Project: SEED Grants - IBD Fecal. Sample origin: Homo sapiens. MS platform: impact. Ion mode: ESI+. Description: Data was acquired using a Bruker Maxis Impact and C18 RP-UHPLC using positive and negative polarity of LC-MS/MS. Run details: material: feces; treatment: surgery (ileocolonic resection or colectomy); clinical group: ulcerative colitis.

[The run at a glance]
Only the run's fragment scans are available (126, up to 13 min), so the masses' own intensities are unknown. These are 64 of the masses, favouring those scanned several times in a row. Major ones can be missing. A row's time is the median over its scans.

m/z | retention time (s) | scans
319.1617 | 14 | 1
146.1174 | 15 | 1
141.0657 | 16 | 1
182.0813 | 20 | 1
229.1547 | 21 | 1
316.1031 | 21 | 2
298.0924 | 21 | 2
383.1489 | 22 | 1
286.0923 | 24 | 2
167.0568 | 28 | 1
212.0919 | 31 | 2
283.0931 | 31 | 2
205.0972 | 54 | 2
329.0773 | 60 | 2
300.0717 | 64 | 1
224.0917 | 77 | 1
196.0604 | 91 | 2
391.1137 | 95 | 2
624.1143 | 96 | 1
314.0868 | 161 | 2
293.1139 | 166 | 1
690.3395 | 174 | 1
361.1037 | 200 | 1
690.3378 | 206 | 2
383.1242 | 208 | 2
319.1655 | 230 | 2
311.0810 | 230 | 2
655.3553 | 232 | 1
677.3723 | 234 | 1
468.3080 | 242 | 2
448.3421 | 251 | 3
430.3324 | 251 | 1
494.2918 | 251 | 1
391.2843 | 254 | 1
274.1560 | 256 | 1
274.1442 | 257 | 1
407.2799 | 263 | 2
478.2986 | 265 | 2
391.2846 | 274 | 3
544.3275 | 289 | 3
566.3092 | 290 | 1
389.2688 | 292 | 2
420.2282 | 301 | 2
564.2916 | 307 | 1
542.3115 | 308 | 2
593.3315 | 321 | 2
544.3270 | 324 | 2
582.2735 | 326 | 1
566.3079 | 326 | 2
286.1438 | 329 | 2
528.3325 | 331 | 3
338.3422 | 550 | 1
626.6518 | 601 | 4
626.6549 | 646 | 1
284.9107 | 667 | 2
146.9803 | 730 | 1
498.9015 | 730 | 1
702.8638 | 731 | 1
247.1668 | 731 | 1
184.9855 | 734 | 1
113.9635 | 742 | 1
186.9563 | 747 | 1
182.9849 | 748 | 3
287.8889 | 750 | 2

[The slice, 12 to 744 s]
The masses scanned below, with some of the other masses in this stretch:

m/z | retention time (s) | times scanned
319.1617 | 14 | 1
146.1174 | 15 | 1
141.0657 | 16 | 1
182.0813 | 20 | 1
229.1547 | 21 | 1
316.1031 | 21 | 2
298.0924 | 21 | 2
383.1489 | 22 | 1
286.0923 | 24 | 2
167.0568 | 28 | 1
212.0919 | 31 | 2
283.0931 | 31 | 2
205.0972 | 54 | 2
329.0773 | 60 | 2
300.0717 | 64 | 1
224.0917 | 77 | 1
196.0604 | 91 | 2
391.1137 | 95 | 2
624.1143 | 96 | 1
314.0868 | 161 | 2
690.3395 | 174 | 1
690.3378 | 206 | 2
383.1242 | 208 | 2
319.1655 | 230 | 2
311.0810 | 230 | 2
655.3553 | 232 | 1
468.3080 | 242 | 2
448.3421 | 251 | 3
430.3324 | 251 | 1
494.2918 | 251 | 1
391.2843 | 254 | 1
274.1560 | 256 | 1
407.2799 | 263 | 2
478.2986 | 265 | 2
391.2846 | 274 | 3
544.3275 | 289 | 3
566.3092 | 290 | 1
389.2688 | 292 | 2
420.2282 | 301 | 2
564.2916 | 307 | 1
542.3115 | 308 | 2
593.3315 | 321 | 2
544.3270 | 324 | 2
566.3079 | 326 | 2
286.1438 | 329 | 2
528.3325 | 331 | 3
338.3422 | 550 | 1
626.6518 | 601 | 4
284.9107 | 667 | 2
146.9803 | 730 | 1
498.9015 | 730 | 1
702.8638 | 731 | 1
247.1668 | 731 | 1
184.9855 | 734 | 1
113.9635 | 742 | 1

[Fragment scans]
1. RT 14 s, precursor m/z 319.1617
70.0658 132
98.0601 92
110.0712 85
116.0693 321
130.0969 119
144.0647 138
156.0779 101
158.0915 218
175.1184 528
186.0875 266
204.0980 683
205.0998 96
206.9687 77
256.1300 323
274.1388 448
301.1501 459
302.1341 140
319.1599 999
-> Likely formula C12H22N4O6 ([M+H]+, ion C12H23N4O6+).
Annotated peaks:
m/z 319.1599 precursor
m/z 302.1341 C12H20N3O6+ loss of NH3
m/z 301.1501 C12H21N4O5+ loss of H2O
m/z 274.1388 C11H20N3O5+ loss of CH3NO
m/z 256.1300 C11H18N3O4+ loss of CH5NO2
m/z 204.0980 C7H14N3O4+ loss of C5H9NO2
m/z 186.0875 C7H12N3O3+ loss of C5H11NO3
m/z 175.1184 C6H15N4O2+ loss of C6H8O4
m/z 158.0915 C6H12N3O2+ loss of C6H11NO4
m/z 144.0647 C6H10NO3+ loss of C6H13N3O3
m/z 130.0969 C5H12N3O+ loss of C7H11NO5
m/z 110.0712 C5H8N3+
m/z 98.0601 C5H8NO+
m/z 70.0658 C4H8N+
Ranked candidates for C12H22N4O6 [M+H]+:
Imidazolone A, NC(CCCN=C1NC(=O)C(CC(O)C(O)CO)N1)C(=O)O (0.42)
NC1=NC(CC(O)C(O)CO)C(=O)N1CCCC(N)C(=O)O (0.13)
N=C1NC(=O)C(CC(O)C(O)CO)N1CCCC(N)C(=O)O (0.05)
CC1(O)NC(=NCCCC(N)C(=O)O)NC(C)(C(=O)O)C1O (0.05)
none of these (0.35)

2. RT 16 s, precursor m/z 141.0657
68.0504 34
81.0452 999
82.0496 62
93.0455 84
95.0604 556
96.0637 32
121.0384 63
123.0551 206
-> [M+H]+ of C6H8N2O2, probably imidazole propionate, O=C(O)CCc1c[nH]cn1.
Annotated peaks:
m/z 123.0551 C6H7N2O+ loss of H2O
m/z 95.0604 C5H7N2+ loss of CH2O2
m/z 93.0455 C5H5N2+ loss of CH4O2
m/z 81.0452 C4H5N2+ loss of C2H4O2
Ranked candidates for C6H8N2O2 [M+H]+:
imidazole propionate, O=C(O)CCc1c[nH]cn1 (0.71)
none of these (0.29)

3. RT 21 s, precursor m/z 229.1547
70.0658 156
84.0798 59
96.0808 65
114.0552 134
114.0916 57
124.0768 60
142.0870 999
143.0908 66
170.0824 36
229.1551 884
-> Tentatively Tmap, CC(C(=O)N1CCCC1C(=O)[O-])[N+](C)(C)C (C11H21N2O3, [M]+).
Annotated peaks:
m/z 229.1551 precursor
m/z 142.0870 C7H12NO2+ loss of C4H9NO
m/z 124.0768 C7H10NO+ loss of C4H11NO2
m/z 114.0916 C6H12NO+ loss of C5H9NO2
m/z 114.0552 C5H8NO2+ loss of C6H13NO
m/z 96.0808 C6H10N+ loss of C5H11NO3
m/z 84.0798 C5H10N+ loss of C6H11NO3
m/z 70.0658 C4H8N+ loss of C7H13NO3
Ranked candidates:
Tmap, CC(C(=O)N1CCCC1C(=O)[O-])[N+](C)(C)C as [M]+ (0.68)
C[N+](C)(C)CCC(=O)N1CCCC1C(=O)O as [M]+ (in silico) (0.03)
none of these (0.29)

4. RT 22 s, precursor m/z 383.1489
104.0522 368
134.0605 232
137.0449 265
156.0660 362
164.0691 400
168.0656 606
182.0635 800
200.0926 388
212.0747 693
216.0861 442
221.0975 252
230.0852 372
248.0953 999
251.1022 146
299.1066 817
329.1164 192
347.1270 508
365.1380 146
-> Best ion formula, uncertain: C15H23N6O4S+. This spectrum alone may not be enough to confirm it.
Annotated peaks:
m/z 365.1380 C15H21N6O3S+ loss of H2O
m/z 347.1270 C15H19N6O2S+ loss of 2 H2O
m/z 329.1164 C15H17N6OS+ loss of 3 H2O
m/z 230.0852 C10H16NO3S+ loss of C5H7N5O
m/z 212.0747 C10H14NO2S+ loss of C5H9N5O2
m/z 182.0635 C9H12NOS+
m/z 168.0656 C8H10NO3+
m/z 156.0660 C7H10NO3+
m/z 137.0449 C5H5N4O+
m/z 134.0605 C8H8NO+
m/z 104.0522 C4H10NS+
Ranked candidates for C15H22N6O4S [M+H]+:
CC(=O)NCCCSCC1OC(n2cnc3c(N)ncnc32)C(O)C1O (in silico) (0.12)
none of these (0.88)

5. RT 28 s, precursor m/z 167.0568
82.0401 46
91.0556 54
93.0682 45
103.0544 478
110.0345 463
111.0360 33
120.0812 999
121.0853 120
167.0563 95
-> Ion formula C6H7N4O2+; adduct and structure open. Much of the strong signal is not assigned to this ion.

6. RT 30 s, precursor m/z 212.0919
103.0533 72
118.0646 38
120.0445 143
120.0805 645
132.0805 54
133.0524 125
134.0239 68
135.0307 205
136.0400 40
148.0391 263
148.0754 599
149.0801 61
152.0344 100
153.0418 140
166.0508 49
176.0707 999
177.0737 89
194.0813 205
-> Likely formula C10H13NO4 ([M+H]+, ion C10H14NO4+). Class: Benzene and substituted derivatives.
Annotated peaks:
m/z 194.0813 C10H12NO3+ loss of H2O
m/z 176.0707 C10H10NO2+ loss of 2 H2O
m/z 166.0508 C8H8NO3+ loss of C2H6O
m/z 152.0344 C7H6NO3+ loss of C3H8O
m/z 148.0754 C9H10NO+ loss of CH2O2 + H2O
m/z 148.0391 C8H6NO2+
m/z 134.0239 C7H4NO2+
m/z 132.0805 C9H10N+ loss of CH4O4
m/z 120.0805 C8H10N+ loss of C2H4O4
m/z 120.0445 C7H6NO+ loss of C3H8O3
m/z 103.0533 C8H7+ loss of C2H7NO4
Ranked candidates for C10H13NO4 [M+H]+:
CC(O)CNc1cc(C(=O)O)ccc1O (0.17)
CC(O)CNc1c(O)cccc1C(=O)O (0.10)
CC(O)CNc1ccc(O)c(C(=O)O)c1 (in silico) (0.07)
none of these (0.66)

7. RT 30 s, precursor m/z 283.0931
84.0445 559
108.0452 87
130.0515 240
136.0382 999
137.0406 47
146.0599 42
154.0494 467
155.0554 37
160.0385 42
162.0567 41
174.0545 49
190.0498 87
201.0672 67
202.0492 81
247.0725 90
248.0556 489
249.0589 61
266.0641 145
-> Tentatively NC(CCC(=O)Nc1ccc(O)c(C(=O)O)c1)C(=O)O (C12H14N2O6, [M+H]+).
Annotated peaks:
m/z 266.0641 C12H12NO6+ loss of NH3
m/z 248.0556 C12H10NO5+ loss of H2O + NH3
m/z 247.0725 C12H11N2O4+ loss of 2 H2O
m/z 202.0492 C11H8NO3+
m/z 201.0672 C11H9N2O2+
m/z 190.0498 C10H8NO3+ loss of C2H7NO3
m/z 174.0545 C10H8NO2+ loss of C2H7NO4
m/z 160.0385 C9H6NO2+ loss of C3H9NO4
m/z 154.0494 C7H8NO3+ loss of C5H7NO3
m/z 146.0599 C9H8NO+ loss of C3H7NO5
m/z 136.0382 C7H6NO2+ loss of C5H9NO4
m/z 108.0452 C6H6NO+ loss of C6H9NO5
m/z 84.0445 C4H6NO+ loss of C8H9NO5
Ranked candidates for C12H14N2O6 [M+H]+:
NC(CCC(=O)Nc1ccc(O)c(C(=O)O)c1)C(=O)O (0.56)
Nc1ccc(O)c(C(=O)O)c1C(=O)CCC(N)C(=O)O (0.04)
none of these (0.40)

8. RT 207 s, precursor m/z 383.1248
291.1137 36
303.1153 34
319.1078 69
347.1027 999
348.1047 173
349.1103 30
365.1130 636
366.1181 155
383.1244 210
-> Best ion formula, uncertain: C20H19N2O6+.
Annotated peaks:
m/z 383.1244 precursor
m/z 365.1130 C20H17N2O5+ loss of H2O
m/z 347.1027 C20H15N2O4+ loss of 2 H2O
m/z 319.1078 C19H15N2O3+ loss of CH2O2 + H2O

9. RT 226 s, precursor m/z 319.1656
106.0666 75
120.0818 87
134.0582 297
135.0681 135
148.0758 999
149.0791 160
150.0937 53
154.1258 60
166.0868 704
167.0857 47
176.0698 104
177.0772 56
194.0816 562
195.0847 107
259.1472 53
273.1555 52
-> Likely formula C17H22N2O4 ([M+H]+, ion C17H23N2O4+).
Annotated peaks:
m/z 194.0816 C10H12NO3+ loss of C7H11NO
m/z 176.0698 C10H10NO2+ loss of C7H13NO2
m/z 167.0857 C13H11+ loss of C4H12N2O4
m/z 166.0868 C9H12NO2+ loss of C8H11NO2
m/z 148.0758 C9H10NO+ loss of C8H13NO3
m/z 120.0818 C8H10N+ loss of C9H13NO4

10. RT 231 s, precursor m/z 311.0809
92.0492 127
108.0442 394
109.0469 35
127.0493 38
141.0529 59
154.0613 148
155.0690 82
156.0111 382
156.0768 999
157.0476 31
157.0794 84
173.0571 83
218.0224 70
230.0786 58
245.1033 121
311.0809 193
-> [M+H]+ of C12H14N4O4S, probably Sulfadimethoxine, COc1cc(NS(=O)(=O)c2ccc(N)cc2)nc(OC)n1. Class: Benzene and substituted derivatives.
Annotated peaks:
m/z 311.0809 precursor
m/z 245.1033 C12H13N4O2+ loss of H2O2S
m/z 218.0224 C6H8N3O4S+ loss of C6H7N
m/z 173.0571 C6H9N2O4+ loss of C6H6N2S
m/z 156.0768 C6H10N3O2+ loss of C6H5NO2S
m/z 156.0111 C6H6NO2S+ loss of C6H9N3O2
m/z 154.0613 C6H8N3O2+ loss of C6H7NO2S
m/z 108.0442 C6H6NO+
m/z 92.0492 C6H6N+
Ranked candidates for C12H14N4O4S [M+H]+:
Sulfadimethoxine, COc1cc(NS(=O)(=O)c2ccc(N)cc2)nc(OC)n1 (0.79)
sulphamoprine, COc1cc(OC)nc(NS(=O)(=O)c2ccc(N)cc2)n1 (0.09)
Sulfadoxine, COc1ncnc(NS(=O)(=O)c2ccc(N)cc2)c1OC (0.05)
none of these (0.07)

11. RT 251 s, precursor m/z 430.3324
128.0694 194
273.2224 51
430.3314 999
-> Ion formula C27H44NO3+; adduct and structure open. A better scan would help confirm this.
Annotated peaks:
m/z 430.3314 precursor
m/z 273.2224 C19H29O+ loss of C8H15NO2
m/z 128.0694 C6H10NO2+

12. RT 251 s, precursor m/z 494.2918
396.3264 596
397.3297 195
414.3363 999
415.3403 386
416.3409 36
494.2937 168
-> Likely formula C27H43NO5S ([M+H]+, ion C27H44NO5S+).
Annotated peaks:
m/z 494.2937 precursor
m/z 414.3363 C27H44NO2+ loss of SO3
m/z 396.3264 C27H42NO+ loss of H2O4S

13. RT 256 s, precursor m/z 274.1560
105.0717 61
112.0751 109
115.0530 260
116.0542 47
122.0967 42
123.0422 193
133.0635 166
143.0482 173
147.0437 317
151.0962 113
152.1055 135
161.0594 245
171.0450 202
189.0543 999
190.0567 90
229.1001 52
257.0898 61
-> Ranked ion formulas (unconfirmed): C15H20N3O2+ 0.62. The first would be C15H19N3O2 as [M+H]+. Assuming C15H20N3O2+: fragments: 171.0450 C11H7O2+, 161.0594 C10H9O2+, 147.0437 C9H7O2+, 143.0482 C10H7O+, 122.0967 C8H12N+, 115.0530 C9H7+, 112.0751 C6H10NO+. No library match.

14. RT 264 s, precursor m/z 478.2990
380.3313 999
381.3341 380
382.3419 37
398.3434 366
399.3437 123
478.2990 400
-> Best ion formula, uncertain: C27H44NO4S+.
Annotated peaks:
m/z 478.2990 precursor
m/z 398.3434 C27H44NO+ loss of SO3
m/z 380.3313 C27H42N+ loss of H2O4S

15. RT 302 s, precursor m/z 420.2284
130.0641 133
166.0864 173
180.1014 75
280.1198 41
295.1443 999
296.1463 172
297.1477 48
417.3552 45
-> Best ion formula, uncertain: C25H30N3O3+.
Annotated peaks:
m/z 295.1443 C18H19N2O2+ loss of C7H11NO
m/z 180.1014 C10H14NO2+
m/z 166.0864 C9H12NO2+
m/z 130.0641 C9H8N+

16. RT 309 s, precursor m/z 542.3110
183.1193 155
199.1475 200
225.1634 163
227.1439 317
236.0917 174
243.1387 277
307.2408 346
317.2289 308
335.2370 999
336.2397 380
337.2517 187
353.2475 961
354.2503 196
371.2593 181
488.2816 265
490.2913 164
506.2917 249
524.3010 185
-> Precursor loses H2O to 524.3010, 2 H2O to 506.2917, 3 H2O to 488.2816. Ranked ion formulas (unconfirmed): C31H44NO7+ 0.82; C26H49NNaO7S+ 0.13. Assuming C31H44NO7+: fragments: 524.3010 C31H42NO6+, 506.2917 C31H40NO5+, 488.2816 C31H38NO4+, 371.2593 C24H35O3+, 353.2475 C24H33O2+, 337.2517 C24H33O+, 335.2370 C24H31O+, 317.2289 C24H29+, 307.2408 C23H31+, 243.1387 C16H19O2+, 236.0917 C12H14NO4+, 227.1439 C16H19O+, 225.1634 C17H21+, 199.1475 C15H19+. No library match.

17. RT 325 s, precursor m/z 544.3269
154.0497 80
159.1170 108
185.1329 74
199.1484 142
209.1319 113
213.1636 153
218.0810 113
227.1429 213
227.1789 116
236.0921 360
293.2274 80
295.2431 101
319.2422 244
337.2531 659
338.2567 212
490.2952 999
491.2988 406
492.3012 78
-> Likely formula C31H45NO7 ([M+H]+, ion C31H46NO7+).
Annotated peaks:
m/z 490.2952 C31H40NO4+ loss of 3 H2O
m/z 337.2531 C24H33O+
m/z 319.2422 C24H31+
m/z 295.2431 C22H31+
m/z 293.2274 C22H29+
m/z 236.0921 C12H14NO4+
m/z 227.1789 C17H23+
m/z 227.1429 C16H19O+
m/z 218.0810 C12H12NO3+
m/z 213.1636 C16H21+
m/z 209.1319 C16H17+
m/z 199.1484 C15H19+
m/z 185.1329 C14H17+
m/z 159.1170 C12H15+
m/z 154.0497 C7H8NO3+
Ranked candidates for C31H45NO7 [M+H]+:
CC(CCC(=O)Nc1ccc(O)c(C(=O)O)c1)C1CCC2C3C(O)CC4CC(O)CCC4(C)C3CC(O)C12C (in silico) (0.19)
none of these (0.81)

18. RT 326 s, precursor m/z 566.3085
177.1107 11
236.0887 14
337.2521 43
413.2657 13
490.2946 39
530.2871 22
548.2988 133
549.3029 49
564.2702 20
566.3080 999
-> Elutes with scan 17, and the two masses fit one molecule, C31H45NO7, as [M+H]+ there and [M+Na]+ here. That would make the ion C31H45NNaO7+.
Annotated peaks:
m/z 566.3080 precursor
m/z 548.2988 C31H43NNaO6+ loss of H2O
m/z 236.0887 C10H15NNaO4+
Ranked candidates for C31H45NO7 [M+Na]+:
CC(CCC(=O)Nc1ccc(O)c(C(=O)O)c1)C1CCC2C3C(O)CC4CC(O)CCC4(C)C3CC(O)C12C (in silico) (0.17)
CC(CCC(=O)O)C1CCC2C3C(O)CC4CC(O)CC(Cc5ccccc5[N+](=O)[O-])C4(C)C3CC(O)C12C (0.05)
none of these (0.78)

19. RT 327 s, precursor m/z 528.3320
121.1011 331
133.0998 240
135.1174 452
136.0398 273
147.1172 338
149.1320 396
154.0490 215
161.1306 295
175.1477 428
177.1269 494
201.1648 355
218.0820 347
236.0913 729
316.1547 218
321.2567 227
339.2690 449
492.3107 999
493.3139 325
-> [M+H]+ of C31H45NO6; a weak lead is CC(CCC(=O)Nc1ccc(O)c(C(=O)O)c1)C1CCC2C3C(O)CC4CC(O)CCC4(C)C3CCC12C or something close to it.
Annotated peaks:
m/z 492.3107 C31H42NO4+ loss of 2 H2O
m/z 339.2690 C24H35O+ loss of C7H11NO5
m/z 321.2567 C24H33+
m/z 316.1547 C18H22NO4+
m/z 236.0913 C12H14NO4+
m/z 218.0820 C12H12NO3+
m/z 201.1648 C15H21+
m/z 177.1269 C12H17O+
m/z 175.1477 C13H19+
m/z 154.0490 C7H8NO3+
m/z 149.1320 C11H17+
m/z 147.1172 C11H15+
m/z 136.0398 C7H6NO2+
m/z 135.1174 C10H15+
m/z 133.0998 C10H13+
m/z 121.1011 C9H13+
Ranked candidates for C31H45NO6 [M+H]+:
CC(CCC(=O)Nc1ccc(O)c(C(=O)O)c1)C1CCC2C3C(O)CC4CC(O)CCC4(C)C3CCC12C (0.38)
none of these (0.62)

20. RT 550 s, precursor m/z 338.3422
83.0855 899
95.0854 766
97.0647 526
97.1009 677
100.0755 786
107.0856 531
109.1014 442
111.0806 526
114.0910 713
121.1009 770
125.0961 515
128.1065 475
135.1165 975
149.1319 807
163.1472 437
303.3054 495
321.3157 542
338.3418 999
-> Likely formula C22H43NO ([M+H]+, ion C22H44NO+). A better scan would help confirm this.
Annotated peaks:
m/z 338.3418 precursor
m/z 321.3157 C22H41O+ loss of NH3
m/z 303.3054 C22H39+ loss of H2O + NH3
m/z 163.1472 C12H19+
m/z 149.1319 C11H17+
m/z 135.1165 C10H15+
m/z 128.1065 C7H14NO+
m/z 125.0961 C8H13O+
m/z 121.1009 C9H13+
m/z 114.0910 C6H12NO+
m/z 111.0806 C7H11O+
m/z 109.1014 C8H13+
m/z 107.0856 C8H11+
m/z 100.0755 C5H10NO+
m/z 97.1009 C7H13+
m/z 97.0647 C6H9O+
m/z 95.0854 C7H11+
m/z 83.0855 C6H11+

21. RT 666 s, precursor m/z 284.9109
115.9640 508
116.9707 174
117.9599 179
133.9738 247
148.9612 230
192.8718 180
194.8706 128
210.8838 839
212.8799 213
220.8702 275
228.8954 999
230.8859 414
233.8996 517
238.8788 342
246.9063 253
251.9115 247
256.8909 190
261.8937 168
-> Likely inorganic or metal-containing ion.

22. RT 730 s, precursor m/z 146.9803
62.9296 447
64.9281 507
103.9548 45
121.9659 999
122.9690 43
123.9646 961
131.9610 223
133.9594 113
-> Likely inorganic or metal-containing ion.

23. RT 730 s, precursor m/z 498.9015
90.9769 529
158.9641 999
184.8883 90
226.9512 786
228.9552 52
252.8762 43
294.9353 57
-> Likely salt cluster ion.

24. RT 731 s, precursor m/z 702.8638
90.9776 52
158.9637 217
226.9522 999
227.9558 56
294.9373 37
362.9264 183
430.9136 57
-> Likely salt cluster ion. A better scan would help confirm this.

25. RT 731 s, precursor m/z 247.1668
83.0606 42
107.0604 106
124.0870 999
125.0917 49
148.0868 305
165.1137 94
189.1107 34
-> Best ion formula, uncertain: C12H19N6+.
Annotated peaks:
m/z 165.1137 C8H13N4+ loss of C4H6N2
m/z 148.0868 C8H10N3+ loss of C4H9N3
m/z 124.0870 C6H10N3+ loss of C6H9N3
m/z 107.0604 C6H7N2+ loss of C6H12N4
m/z 83.0606 C4H7N2+ loss of C8H12N4

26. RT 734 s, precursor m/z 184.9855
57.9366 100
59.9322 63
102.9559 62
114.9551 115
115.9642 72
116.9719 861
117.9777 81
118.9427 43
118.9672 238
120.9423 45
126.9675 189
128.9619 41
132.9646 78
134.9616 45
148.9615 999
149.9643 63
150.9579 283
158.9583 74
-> Likely inorganic or metal-containing ion.

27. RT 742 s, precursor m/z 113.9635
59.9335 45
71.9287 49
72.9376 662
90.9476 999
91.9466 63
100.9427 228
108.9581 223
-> Likely inorganic or metal-containing ion.

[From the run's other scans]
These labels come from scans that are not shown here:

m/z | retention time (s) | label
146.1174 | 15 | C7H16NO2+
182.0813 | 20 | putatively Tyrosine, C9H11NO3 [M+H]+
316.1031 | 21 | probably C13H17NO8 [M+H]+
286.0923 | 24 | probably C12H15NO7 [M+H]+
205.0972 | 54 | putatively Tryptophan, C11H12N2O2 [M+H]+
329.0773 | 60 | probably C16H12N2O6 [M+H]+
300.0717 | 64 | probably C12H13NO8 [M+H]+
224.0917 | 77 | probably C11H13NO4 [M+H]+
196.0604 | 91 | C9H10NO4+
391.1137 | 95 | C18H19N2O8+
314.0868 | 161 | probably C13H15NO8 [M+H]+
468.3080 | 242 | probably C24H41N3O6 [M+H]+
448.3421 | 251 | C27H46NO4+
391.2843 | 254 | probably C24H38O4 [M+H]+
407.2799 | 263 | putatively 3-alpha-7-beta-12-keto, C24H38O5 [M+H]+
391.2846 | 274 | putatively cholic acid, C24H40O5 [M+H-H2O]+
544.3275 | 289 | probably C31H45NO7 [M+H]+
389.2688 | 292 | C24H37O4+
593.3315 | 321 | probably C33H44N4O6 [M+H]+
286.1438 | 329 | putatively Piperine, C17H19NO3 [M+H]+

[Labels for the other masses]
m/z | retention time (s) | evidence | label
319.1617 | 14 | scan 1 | probably C12H22N4O6 [M+H]+
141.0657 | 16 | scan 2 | likely imidazole propionate, C6H8N2O2 [M+H]+
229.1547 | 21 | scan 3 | tentatively Tmap, C11H21N2O3 [M]+
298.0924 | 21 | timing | probably [M+H-H2O]+ of the molecule that gives 316.1031 (C13H17NO8)
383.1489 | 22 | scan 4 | tentatively C15H23N6O4S+
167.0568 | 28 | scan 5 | probably C6H7N4O2+ (the spectrum may be mixed)
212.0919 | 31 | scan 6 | probably C10H13NO4 [M+H]+
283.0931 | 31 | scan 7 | tentatively NC(CCC(=O)Nc1ccc(O)c(C(=O)O)c1)C(=O)O, C12H14N2O6 [M+H]+
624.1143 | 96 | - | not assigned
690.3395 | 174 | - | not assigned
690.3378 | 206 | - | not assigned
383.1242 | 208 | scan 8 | tentatively C20H19N2O6+
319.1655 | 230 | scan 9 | probably C17H22N2O4 [M+H]+
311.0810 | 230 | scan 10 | likely Sulfadimethoxine, C12H14N4O4S [M+H]+, often an added standard
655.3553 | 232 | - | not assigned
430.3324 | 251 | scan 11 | probably C27H44NO3+
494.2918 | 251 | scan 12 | probably C27H43NO5S [M+H]+
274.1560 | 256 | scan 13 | not assigned
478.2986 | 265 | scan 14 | tentatively C27H44NO4S+
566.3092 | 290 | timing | probably [M+Na]+ of the molecule that gives 544.3275 (C31H45NO7)
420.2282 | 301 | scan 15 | tentatively C25H30N3O3+
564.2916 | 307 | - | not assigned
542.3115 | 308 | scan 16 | not assigned
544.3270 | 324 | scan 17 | probably C31H45NO7 [M+H]+
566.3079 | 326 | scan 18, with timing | probably [M+Na]+ of the molecule that gives 544.3270 (C31H45NO7)
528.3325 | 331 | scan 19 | tentatively CC(CCC(=O)Nc1ccc(O)c(C(=O)O)c1)C1CCC2C3C(O)CC4CC(O)CCC4(C)C3CCC12C or an isomer, C31H45NO6 [M+H]+
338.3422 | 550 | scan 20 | probably C22H43NO [M+H]+
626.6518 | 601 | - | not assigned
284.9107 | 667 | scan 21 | probably an inorganic or metal-containing ion
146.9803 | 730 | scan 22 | probably an inorganic or metal-containing ion
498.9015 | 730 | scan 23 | probably a salt cluster ion
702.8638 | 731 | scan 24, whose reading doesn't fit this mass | not assigned
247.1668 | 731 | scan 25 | tentatively C12H19N6+
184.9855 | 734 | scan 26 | probably an inorganic or metal-containing ion
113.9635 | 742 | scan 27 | probably an inorganic or metal-containing ion

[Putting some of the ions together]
- At 21 s, 2 masses probably come from one molecule, C13H17NO8: 316.1031 [M+H]+ and 298.0924 [M+H-H2O]+.
- At 289 s, 2 masses probably come from one molecule, C31H45NO7: 544.3275 [M+H]+ and 566.3092 [M+Na]+.
- At 324 s, 2 masses probably come from one molecule, C31H45NO7: 544.3270 [M+H]+ and 566.3079 [M+Na]+.